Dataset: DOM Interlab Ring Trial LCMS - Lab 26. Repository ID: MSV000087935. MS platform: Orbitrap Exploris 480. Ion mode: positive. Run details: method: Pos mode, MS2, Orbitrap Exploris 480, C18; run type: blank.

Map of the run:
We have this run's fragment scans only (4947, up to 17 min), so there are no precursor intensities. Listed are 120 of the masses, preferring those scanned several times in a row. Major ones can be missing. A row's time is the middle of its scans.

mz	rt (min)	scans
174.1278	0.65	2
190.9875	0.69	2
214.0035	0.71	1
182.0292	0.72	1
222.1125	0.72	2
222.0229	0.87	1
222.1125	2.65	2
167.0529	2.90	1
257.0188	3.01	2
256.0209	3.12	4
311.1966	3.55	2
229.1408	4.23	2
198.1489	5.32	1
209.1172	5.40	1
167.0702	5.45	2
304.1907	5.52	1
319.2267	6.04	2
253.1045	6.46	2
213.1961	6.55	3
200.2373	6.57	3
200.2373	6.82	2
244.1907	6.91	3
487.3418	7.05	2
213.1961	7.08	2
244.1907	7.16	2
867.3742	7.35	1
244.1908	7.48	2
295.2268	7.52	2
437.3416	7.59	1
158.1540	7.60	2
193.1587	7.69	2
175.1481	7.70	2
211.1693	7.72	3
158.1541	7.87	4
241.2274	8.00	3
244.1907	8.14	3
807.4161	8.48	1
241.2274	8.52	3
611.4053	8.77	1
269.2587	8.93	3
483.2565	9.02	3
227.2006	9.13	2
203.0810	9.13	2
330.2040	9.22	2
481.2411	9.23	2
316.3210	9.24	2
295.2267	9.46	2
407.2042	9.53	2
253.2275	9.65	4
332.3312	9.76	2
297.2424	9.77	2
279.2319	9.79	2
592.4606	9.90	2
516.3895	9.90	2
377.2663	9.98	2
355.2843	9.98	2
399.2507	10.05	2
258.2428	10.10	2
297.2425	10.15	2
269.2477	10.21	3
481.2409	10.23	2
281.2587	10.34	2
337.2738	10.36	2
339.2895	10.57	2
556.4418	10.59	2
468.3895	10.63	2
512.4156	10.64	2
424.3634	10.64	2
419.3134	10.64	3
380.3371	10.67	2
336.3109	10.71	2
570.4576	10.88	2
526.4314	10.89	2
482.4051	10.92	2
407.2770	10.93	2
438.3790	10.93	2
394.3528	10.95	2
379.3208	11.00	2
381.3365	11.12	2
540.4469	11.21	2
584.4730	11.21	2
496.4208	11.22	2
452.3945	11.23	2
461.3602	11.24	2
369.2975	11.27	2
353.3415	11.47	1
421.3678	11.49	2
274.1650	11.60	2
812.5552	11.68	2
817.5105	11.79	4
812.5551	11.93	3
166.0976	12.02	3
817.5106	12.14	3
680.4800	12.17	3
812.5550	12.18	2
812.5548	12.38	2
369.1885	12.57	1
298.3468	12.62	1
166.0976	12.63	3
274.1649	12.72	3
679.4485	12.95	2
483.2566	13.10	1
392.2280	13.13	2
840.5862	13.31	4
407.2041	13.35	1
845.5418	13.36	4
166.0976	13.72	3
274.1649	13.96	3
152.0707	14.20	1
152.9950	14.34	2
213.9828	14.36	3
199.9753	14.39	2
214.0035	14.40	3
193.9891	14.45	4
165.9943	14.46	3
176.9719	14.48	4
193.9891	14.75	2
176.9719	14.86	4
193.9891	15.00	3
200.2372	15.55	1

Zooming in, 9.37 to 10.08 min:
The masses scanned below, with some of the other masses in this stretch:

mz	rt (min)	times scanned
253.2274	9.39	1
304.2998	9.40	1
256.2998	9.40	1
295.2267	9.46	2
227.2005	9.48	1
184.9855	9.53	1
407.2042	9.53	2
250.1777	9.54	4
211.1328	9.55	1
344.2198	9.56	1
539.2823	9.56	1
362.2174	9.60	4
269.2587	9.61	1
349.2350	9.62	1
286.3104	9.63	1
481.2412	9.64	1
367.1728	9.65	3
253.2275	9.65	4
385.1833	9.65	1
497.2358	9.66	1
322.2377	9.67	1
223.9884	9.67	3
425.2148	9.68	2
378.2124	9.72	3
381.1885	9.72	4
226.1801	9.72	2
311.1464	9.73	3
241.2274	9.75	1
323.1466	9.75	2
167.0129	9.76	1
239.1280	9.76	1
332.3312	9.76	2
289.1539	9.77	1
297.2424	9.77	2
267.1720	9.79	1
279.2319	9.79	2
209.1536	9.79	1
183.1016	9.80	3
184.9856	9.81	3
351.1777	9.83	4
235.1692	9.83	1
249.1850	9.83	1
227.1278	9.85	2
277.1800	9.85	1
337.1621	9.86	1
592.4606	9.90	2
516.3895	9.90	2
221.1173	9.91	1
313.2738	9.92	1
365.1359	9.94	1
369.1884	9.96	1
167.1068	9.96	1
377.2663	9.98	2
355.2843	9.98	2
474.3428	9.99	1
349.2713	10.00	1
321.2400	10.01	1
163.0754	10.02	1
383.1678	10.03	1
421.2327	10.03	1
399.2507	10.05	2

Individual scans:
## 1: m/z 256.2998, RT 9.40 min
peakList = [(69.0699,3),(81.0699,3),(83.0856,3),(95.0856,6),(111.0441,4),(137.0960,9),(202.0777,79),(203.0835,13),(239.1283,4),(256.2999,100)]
Best ion formula, uncertain: C17H38N+. The call may need more than this one scan.

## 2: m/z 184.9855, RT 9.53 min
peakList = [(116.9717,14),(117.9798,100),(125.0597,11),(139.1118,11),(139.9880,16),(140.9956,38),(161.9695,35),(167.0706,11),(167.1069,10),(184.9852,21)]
Reads as inorganic or metal-containing ion. This scan alone may not settle the call.

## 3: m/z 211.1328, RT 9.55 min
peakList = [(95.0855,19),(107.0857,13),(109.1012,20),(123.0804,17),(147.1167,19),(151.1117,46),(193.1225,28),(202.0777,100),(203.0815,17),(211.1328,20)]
Likely formula C12H18O3 ([M+H]+, ion C12H19O3+).
Fragment ions: 95.0855 C7H11+ | 107.0857 C8H11+ | 109.1012 C8H13+ | 147.1167 C11H15+ | 151.1117 C10H15O+ | 193.1225 C12H17O2+ | 211.1328 C12H19O3+ (precursor)

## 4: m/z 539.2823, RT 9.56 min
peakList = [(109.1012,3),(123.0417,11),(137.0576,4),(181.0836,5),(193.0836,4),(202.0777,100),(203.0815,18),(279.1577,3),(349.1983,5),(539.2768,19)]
No confident match or formula.

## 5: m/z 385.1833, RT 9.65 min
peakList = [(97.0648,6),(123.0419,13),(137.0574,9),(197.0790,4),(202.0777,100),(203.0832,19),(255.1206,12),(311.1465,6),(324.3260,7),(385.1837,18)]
Best ion formula, uncertain: C17H30NaO8+.

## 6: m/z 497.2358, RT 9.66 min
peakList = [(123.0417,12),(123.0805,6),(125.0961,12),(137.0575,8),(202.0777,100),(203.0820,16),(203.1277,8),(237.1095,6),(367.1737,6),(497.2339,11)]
Small ions: 125.0961 C8H13O+.

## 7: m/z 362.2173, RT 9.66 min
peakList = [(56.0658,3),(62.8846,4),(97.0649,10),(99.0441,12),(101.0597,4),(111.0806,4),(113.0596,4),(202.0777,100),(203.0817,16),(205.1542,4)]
Best ion formula, uncertain: C17H32NO7+. Another ion of the same compound would help confirm this. Much of the strong signal is not assigned to this ion.

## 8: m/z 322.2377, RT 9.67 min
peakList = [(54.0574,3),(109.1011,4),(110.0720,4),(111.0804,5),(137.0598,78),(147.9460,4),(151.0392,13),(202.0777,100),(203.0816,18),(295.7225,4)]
Best ion formula, uncertain: C19H32NO3+. Much of the strong signal is not assigned to this ion.

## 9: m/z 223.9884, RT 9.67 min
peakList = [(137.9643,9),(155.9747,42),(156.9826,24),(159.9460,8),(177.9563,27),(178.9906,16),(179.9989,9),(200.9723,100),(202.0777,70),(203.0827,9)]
Reads as metal adduct ion.

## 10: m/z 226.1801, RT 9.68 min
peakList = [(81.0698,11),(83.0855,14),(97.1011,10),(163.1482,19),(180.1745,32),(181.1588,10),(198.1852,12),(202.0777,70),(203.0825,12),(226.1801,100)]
The ion is C13H24NO2+.
Fragment ions: 81.0698 C6H9+ | 83.0855 C6H11+ | 97.1011 C7H13+ | 163.1482 C12H19+ | 180.1745 C12H22N+ | 181.1588 C12H21O+ | 198.1852 C12H24NO+ | 226.1801 C13H24NO2+ (precursor)

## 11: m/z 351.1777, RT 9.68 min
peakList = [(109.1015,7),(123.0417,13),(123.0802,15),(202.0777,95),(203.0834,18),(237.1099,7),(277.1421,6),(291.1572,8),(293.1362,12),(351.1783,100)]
Best ion formula, uncertain: C17H28NaO6+.

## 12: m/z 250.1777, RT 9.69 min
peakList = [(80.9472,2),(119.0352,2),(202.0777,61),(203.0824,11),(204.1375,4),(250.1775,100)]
The ion is C13H25NNaO2+. Another ion of the same compound would help confirm this.

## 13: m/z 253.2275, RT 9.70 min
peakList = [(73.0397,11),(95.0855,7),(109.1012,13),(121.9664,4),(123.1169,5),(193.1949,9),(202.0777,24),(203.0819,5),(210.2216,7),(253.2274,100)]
Best ion formula, uncertain: C15H29N2O+. Another ion of the same compound would help confirm this.
Fragment ions: 73.0397 C2H5N2O+ | 95.0855 C7H11+ | 109.1012 C8H13+ | 123.1169 C9H15+ | 193.1949 C14H25+ | 210.2216 C14H28N+ | 253.2274 C15H29N2O+ (precursor)

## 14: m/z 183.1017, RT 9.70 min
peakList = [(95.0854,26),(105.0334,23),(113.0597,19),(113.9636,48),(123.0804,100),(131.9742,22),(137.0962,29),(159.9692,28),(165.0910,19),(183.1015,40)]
Likely formula C10H14O3 ([M+H]+, ion C10H15O3+). This scan alone may not settle the call.
Fragment ions: 95.0854 C7H11+ | 105.0334 C7H5O+ | 113.0597 C6H9O2+ | 137.0962 C9H13O+ | 165.0910 C10H13O2+ | 183.1015 C10H15O3+ (precursor)

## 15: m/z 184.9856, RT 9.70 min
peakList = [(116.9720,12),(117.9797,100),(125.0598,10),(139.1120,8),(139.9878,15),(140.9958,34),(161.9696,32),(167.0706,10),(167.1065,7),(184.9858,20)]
Reads as inorganic or metal-containing ion.

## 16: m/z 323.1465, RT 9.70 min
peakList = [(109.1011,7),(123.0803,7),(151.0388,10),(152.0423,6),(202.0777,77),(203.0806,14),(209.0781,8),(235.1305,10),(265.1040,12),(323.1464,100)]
Best ion formula, uncertain: C15H24NaO6+.

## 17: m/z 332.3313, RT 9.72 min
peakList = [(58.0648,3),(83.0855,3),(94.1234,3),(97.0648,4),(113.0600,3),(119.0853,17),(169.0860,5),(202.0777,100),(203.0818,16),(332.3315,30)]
The ion is C23H42N+. This scan alone may not settle the call. Much of the strong signal is not assigned to this ion.

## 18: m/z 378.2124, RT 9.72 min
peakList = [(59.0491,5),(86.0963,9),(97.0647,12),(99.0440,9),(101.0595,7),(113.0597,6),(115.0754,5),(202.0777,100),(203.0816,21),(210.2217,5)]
Best ion formula, uncertain: C17H32NO8+.
Candidates for C17H28O8 [M+NH4]+, with the chance of each: 19% C(OCC(COCC1CO1)(COCC1CO1)COCC1CO1)C1CO1 | 81% not listed
Fragment ions: 59.0491 C3H7O+ | 97.0647 C6H9O+ | 99.0440 C5H7O2+ | 101.0595 C5H9O2+ | 113.0597 C6H9O2+ | 115.0754 C6H11O2+ | 210.2217 C14H28N+

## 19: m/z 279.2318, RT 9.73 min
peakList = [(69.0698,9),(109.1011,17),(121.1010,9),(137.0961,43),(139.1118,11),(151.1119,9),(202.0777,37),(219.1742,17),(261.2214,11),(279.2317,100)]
The ion is C18H31O2+.
Fragment ions: 69.0698 C5H9+ | 109.1011 C8H13+ | 121.1010 C9H13+ | 137.0961 C9H13O+ | 139.1118 C9H15O+ | 151.1119 C10H15O+ | 219.1742 C15H23O+ | 261.2214 C18H29O+ | 279.2317 C18H31O2+ (precursor)

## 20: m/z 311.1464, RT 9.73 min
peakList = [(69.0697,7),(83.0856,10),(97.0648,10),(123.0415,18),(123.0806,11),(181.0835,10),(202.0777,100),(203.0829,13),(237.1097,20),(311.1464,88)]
Best ion formula, uncertain: C14H24NaO6+.

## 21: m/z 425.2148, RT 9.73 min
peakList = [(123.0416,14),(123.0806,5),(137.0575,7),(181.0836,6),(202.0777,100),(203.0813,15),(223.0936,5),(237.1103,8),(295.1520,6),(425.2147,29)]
Best ion formula, uncertain: C20H34NaO8+. The call may need more than this one scan.
Fragment ions: 123.0416 C5H8NaO2+ | 137.0575 C6H10NaO2+ | 181.0836 C8H14NaO3+ | 223.0936 C10H16NaO4+ | 237.1103 C11H18NaO4+ | 295.1520 C14H24NaO5+ | 425.2147 C20H34NaO8+ (precursor)

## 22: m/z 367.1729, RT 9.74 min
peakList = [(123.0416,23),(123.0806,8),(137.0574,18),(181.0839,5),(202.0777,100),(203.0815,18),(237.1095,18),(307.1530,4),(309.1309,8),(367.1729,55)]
Likely formula C17H28O7 ([M+Na]+, ion C17H28NaO7+).

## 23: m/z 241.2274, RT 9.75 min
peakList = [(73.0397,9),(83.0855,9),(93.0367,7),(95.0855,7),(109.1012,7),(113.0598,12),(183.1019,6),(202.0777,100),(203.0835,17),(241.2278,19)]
Best ion formula, uncertain: C14H29N2O+. Much of the strong signal is not assigned to this ion.

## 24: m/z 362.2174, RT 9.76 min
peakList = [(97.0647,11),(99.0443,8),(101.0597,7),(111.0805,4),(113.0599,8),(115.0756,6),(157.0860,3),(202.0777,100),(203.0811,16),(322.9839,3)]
Best ion formula, uncertain: C17H32NO7+. Another ion of the same compound would help confirm this. Much of the strong signal is not assigned to this ion.

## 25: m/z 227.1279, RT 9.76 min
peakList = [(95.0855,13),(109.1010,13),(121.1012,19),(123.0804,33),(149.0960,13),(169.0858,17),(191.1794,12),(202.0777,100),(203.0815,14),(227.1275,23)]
Likely formula C12H18O4 ([M+H]+, ion C12H19O4+).

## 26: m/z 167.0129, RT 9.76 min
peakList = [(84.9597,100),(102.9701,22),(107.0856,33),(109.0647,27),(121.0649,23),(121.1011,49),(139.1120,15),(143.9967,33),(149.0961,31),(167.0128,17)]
Probably not a sample metabolite as such: calcium adduct ion, CaC5H7N2O2+.

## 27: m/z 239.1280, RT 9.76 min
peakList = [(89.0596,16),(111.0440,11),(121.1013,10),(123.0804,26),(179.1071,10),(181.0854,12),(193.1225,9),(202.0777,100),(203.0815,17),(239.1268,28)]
Likely formula C13H18O4 ([M+H]+, ion C13H19O4+). Much of the strong signal is not assigned to this ion.

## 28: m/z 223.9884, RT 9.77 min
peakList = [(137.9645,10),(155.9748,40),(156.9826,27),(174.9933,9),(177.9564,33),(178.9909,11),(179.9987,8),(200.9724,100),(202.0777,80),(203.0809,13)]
Reads as metal adduct ion.

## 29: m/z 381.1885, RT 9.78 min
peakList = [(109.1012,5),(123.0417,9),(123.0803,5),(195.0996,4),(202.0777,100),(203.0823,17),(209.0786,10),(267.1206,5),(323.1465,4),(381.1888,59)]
Likely formula C18H30O7 ([M+Na]+, ion C18H30NaO7+).

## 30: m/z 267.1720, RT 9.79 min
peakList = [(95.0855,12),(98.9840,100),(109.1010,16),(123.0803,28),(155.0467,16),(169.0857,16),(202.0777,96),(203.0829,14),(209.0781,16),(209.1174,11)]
Likely formula C12H27O4P ([M+H]+, ion C12H28O4P+).
Candidates for C12H27O4P [M+H]+, with the chance of each: 13% Tributyl phosphate, CCCCOP(=O)(OCCCC)OCCCC | 87% not listed
Fragment ions: 95.0855 C7H11+ | 98.9840 H4O4P+ | 109.1010 C8H13+ | 155.0467 C4H12O4P+

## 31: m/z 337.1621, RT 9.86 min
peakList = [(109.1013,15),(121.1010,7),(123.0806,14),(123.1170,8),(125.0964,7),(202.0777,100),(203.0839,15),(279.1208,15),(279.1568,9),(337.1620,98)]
Best ion formula, uncertain: C16H26NaO6+.

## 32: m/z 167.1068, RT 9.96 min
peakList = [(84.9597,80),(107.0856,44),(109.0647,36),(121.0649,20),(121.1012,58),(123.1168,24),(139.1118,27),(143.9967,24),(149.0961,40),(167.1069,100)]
The ion is C10H15O2+.
Fragment ions: 107.0856 C8H11+ | 109.0647 C7H9O+ | 121.0649 C8H9O+ | 121.1012 C9H13+ | 123.1168 C9H15+ | 139.1118 C9H15O+ | 149.0961 C10H13O+ | 167.1069 C10H15O2+ (precursor)

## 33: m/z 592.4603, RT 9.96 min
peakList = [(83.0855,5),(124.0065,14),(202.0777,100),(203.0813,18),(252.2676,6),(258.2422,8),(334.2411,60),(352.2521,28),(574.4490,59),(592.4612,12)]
The ion is C32H66NO6S+. Class: Fatty Acyls.
Fragment ions: 83.0855 C6H11+ | 124.0065 C2H6NO3S+ | 252.2676 C17H34N+ | 258.2422 C15H32NO2+ | 334.2411 C17H36NO3S+ | 352.2521 C17H38NO4S+ | 574.4490 C32H64NO5S+ | 592.4612 C32H66NO6S+ (precursor)

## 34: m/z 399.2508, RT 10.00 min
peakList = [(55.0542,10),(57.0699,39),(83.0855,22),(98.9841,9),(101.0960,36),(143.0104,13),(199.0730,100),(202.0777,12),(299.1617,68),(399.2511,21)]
[M+H]+ of C18H39O7P: Tri(butoxyethyl)phosphate, CCCCOCCOP(=O)(OCCOCCCC)OCCOCCCC. Class: Organic phosphoric acids and derivatives.
Candidates for C18H39O7P [M+H]+, with the chance of each: 97% Tri(butoxyethyl)phosphate, CCCCOCCOP(=O)(OCCOCCCC)OCCOCCCC | 3% not listed
Fragment ions: 55.0542 C4H7+ | 57.0699 C4H9+ from *CCCC | 83.0855 C6H11+ | 98.9841 H4O4P+ | 101.0960 C6H13O+ from *CCOCCCC | 143.0104 C2H8O5P+ | 199.0730 C6H16O5P+ | 299.1617 C12H28O6P+ from *OP(=O)(OCCOCCCC)OCCOCCCC | 399.2511 C18H40O7P+ (precursor)

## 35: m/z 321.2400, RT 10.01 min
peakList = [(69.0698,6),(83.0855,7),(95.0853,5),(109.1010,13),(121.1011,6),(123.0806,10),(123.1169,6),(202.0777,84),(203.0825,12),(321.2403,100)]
Small ions: 123.1169 C9H15+, 121.1011 C9H13+, 109.1010 C8H13+, 95.0853 C7H11+, 83.0855 C6H11+, 69.0698 C5H9+.

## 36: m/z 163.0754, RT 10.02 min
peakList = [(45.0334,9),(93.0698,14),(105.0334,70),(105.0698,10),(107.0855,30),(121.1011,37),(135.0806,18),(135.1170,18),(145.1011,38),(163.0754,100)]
The ion is C10H11O2+.
Candidates for C10H10O2 [M+H]+, with the chance of each: 20% Allyl benzoate, C=CCOC(=O)c1ccccc1 | 10% Benzoylacetone, CC(=O)CC(=O)c1ccccc1 | 6% cyclopropyl benzoate, O=C(OC1CC1)c1ccccc1 | 64% not listed
Fragment ions: 45.0334 C2H5O+ | 93.0698 C7H9+ | 105.0334 C7H5O+ | 105.0698 C8H9+ | 107.0855 C8H11+ | 135.0806 C9H11O+ | 163.0754 C10H11O2+ (precursor)

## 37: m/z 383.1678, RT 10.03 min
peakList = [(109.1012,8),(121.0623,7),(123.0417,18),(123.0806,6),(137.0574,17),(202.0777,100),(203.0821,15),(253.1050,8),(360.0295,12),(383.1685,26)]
Small ions: 109.1012 C8H13+. Ranked ion formulas (unconfirmed): C17H28NaO8+ 0.29.

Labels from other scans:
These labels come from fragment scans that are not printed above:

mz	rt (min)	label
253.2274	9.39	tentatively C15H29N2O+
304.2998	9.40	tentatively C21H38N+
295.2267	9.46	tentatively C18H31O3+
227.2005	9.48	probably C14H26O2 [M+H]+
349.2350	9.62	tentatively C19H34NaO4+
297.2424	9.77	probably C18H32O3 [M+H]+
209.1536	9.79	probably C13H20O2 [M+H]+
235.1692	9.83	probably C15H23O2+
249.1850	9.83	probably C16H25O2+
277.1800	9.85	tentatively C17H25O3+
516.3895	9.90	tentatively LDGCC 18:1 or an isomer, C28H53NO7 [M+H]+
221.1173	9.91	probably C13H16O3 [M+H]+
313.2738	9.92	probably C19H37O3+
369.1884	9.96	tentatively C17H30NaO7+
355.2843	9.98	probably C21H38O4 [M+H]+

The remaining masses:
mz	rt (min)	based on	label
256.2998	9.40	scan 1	tentatively C17H38N+
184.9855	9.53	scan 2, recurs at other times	probably an inorganic or metal-containing ion (perhaps background, or a peak's tail)
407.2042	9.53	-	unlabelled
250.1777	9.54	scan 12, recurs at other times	probably C13H25NNaO2+ (perhaps background, or a peak's tail)
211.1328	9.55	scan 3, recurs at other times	probably C12H18O3 [M+H]+ (perhaps background, or a peak's tail)
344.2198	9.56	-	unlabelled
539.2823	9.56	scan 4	unlabelled
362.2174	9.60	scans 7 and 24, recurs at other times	tentatively C17H32NO7+ (the spectrum may be mixed) (perhaps background, or a peak's tail)
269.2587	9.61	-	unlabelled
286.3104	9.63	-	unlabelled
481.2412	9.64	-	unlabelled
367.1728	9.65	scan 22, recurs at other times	probably C17H28O7 [M+Na]+ (perhaps background, or a peak's tail)
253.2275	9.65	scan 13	tentatively C15H29N2O+
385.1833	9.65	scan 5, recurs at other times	tentatively C17H30NaO8+ (perhaps background, or a peak's tail)
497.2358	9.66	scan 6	unlabelled
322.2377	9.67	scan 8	tentatively C19H32NO3+ (the spectrum may be mixed)
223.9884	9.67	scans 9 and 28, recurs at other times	probably a metal adduct ion (perhaps background, or a peak's tail)
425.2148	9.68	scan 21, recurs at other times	tentatively C20H34NaO8+ (perhaps background, or a peak's tail)
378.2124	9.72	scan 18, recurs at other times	tentatively C17H32NO8+ (perhaps background, or a peak's tail)
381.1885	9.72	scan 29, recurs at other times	probably C18H30O7 [M+Na]+ (perhaps background, or a peak's tail)
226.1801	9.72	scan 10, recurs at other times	C13H24NO2+ (perhaps background, or a peak's tail)
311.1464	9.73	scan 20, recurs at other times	tentatively C14H24NaO6+ (perhaps background, or a peak's tail)
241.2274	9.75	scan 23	tentatively C14H29N2O+ (the spectrum may be mixed)
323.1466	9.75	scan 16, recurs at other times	tentatively C15H24NaO6+ (perhaps background, or a peak's tail)
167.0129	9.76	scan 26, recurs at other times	probably a calcium adduct ion (perhaps background, or a peak's tail)
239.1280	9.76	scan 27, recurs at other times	probably C13H18O4 [M+H]+ (the spectrum may be mixed) (perhaps background, or a peak's tail)
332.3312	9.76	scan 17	probably C23H42N+ (the spectrum may be mixed)
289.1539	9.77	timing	probably [M+Na]+ of the molecule that gives 267.1720 (C12H27O4P)
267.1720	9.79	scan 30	probably C12H27O4P [M+H]+
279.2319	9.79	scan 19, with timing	probably [M+H-H2O]+ of the molecule that gives 297.2424 (C18H32O3)
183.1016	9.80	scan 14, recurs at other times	probably C10H14O3 [M+H]+ (perhaps background, or a peak's tail)
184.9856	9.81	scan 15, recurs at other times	probably an inorganic or metal-containing ion (perhaps background, or a peak's tail)
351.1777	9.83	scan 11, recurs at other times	tentatively C17H28NaO6+ (perhaps background, or a peak's tail)
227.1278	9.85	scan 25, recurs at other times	probably C12H18O4 [M+H]+ (perhaps background, or a peak's tail)
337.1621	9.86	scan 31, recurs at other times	tentatively C16H26NaO6+ (perhaps background, or a peak's tail)
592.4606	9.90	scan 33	C32H66NO6S+
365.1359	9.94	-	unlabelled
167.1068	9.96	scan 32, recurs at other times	C10H15O2+ (perhaps background, or a peak's tail)
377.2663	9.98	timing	probably [M+Na]+ of the molecule that gives 355.2843 (C21H38O4)
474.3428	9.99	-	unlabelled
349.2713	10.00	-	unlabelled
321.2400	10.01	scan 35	unlabelled
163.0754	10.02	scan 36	C10H11O2+
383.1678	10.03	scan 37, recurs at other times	unlabelled (perhaps background, or a peak's tail)
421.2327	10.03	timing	probably [M+Na]+ of the molecule that gives 399.2507 (Tri(butoxyethyl)phosphate), usually a lab contaminant
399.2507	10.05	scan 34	Tri(butoxyethyl)phosphate, C18H39O7P [M+H]+, usually a lab contaminant

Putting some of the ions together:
- At 9.77 min, 2 masses probably come from one molecule, C18H32O3: 297.2424 [M+H]+ and 279.2319 [M+H-H2O]+.
- At 9.79 min, 2 masses probably come from one molecule, C12H27O4P: 267.1720 [M+H]+ and 289.1539 [M+Na]+.
- At 9.98 min, 2 masses probably come from one molecule, C21H38O4: 355.2843 [M+H]+ and 377.2663 [M+Na]+.
- At 10.05 min, 2 masses probably come from one molecule, Tri(butoxyethyl)phosphate (C18H39O7P), usually a lab contaminant: 399.2507 [M+H]+ and 421.2327 [M+Na]+.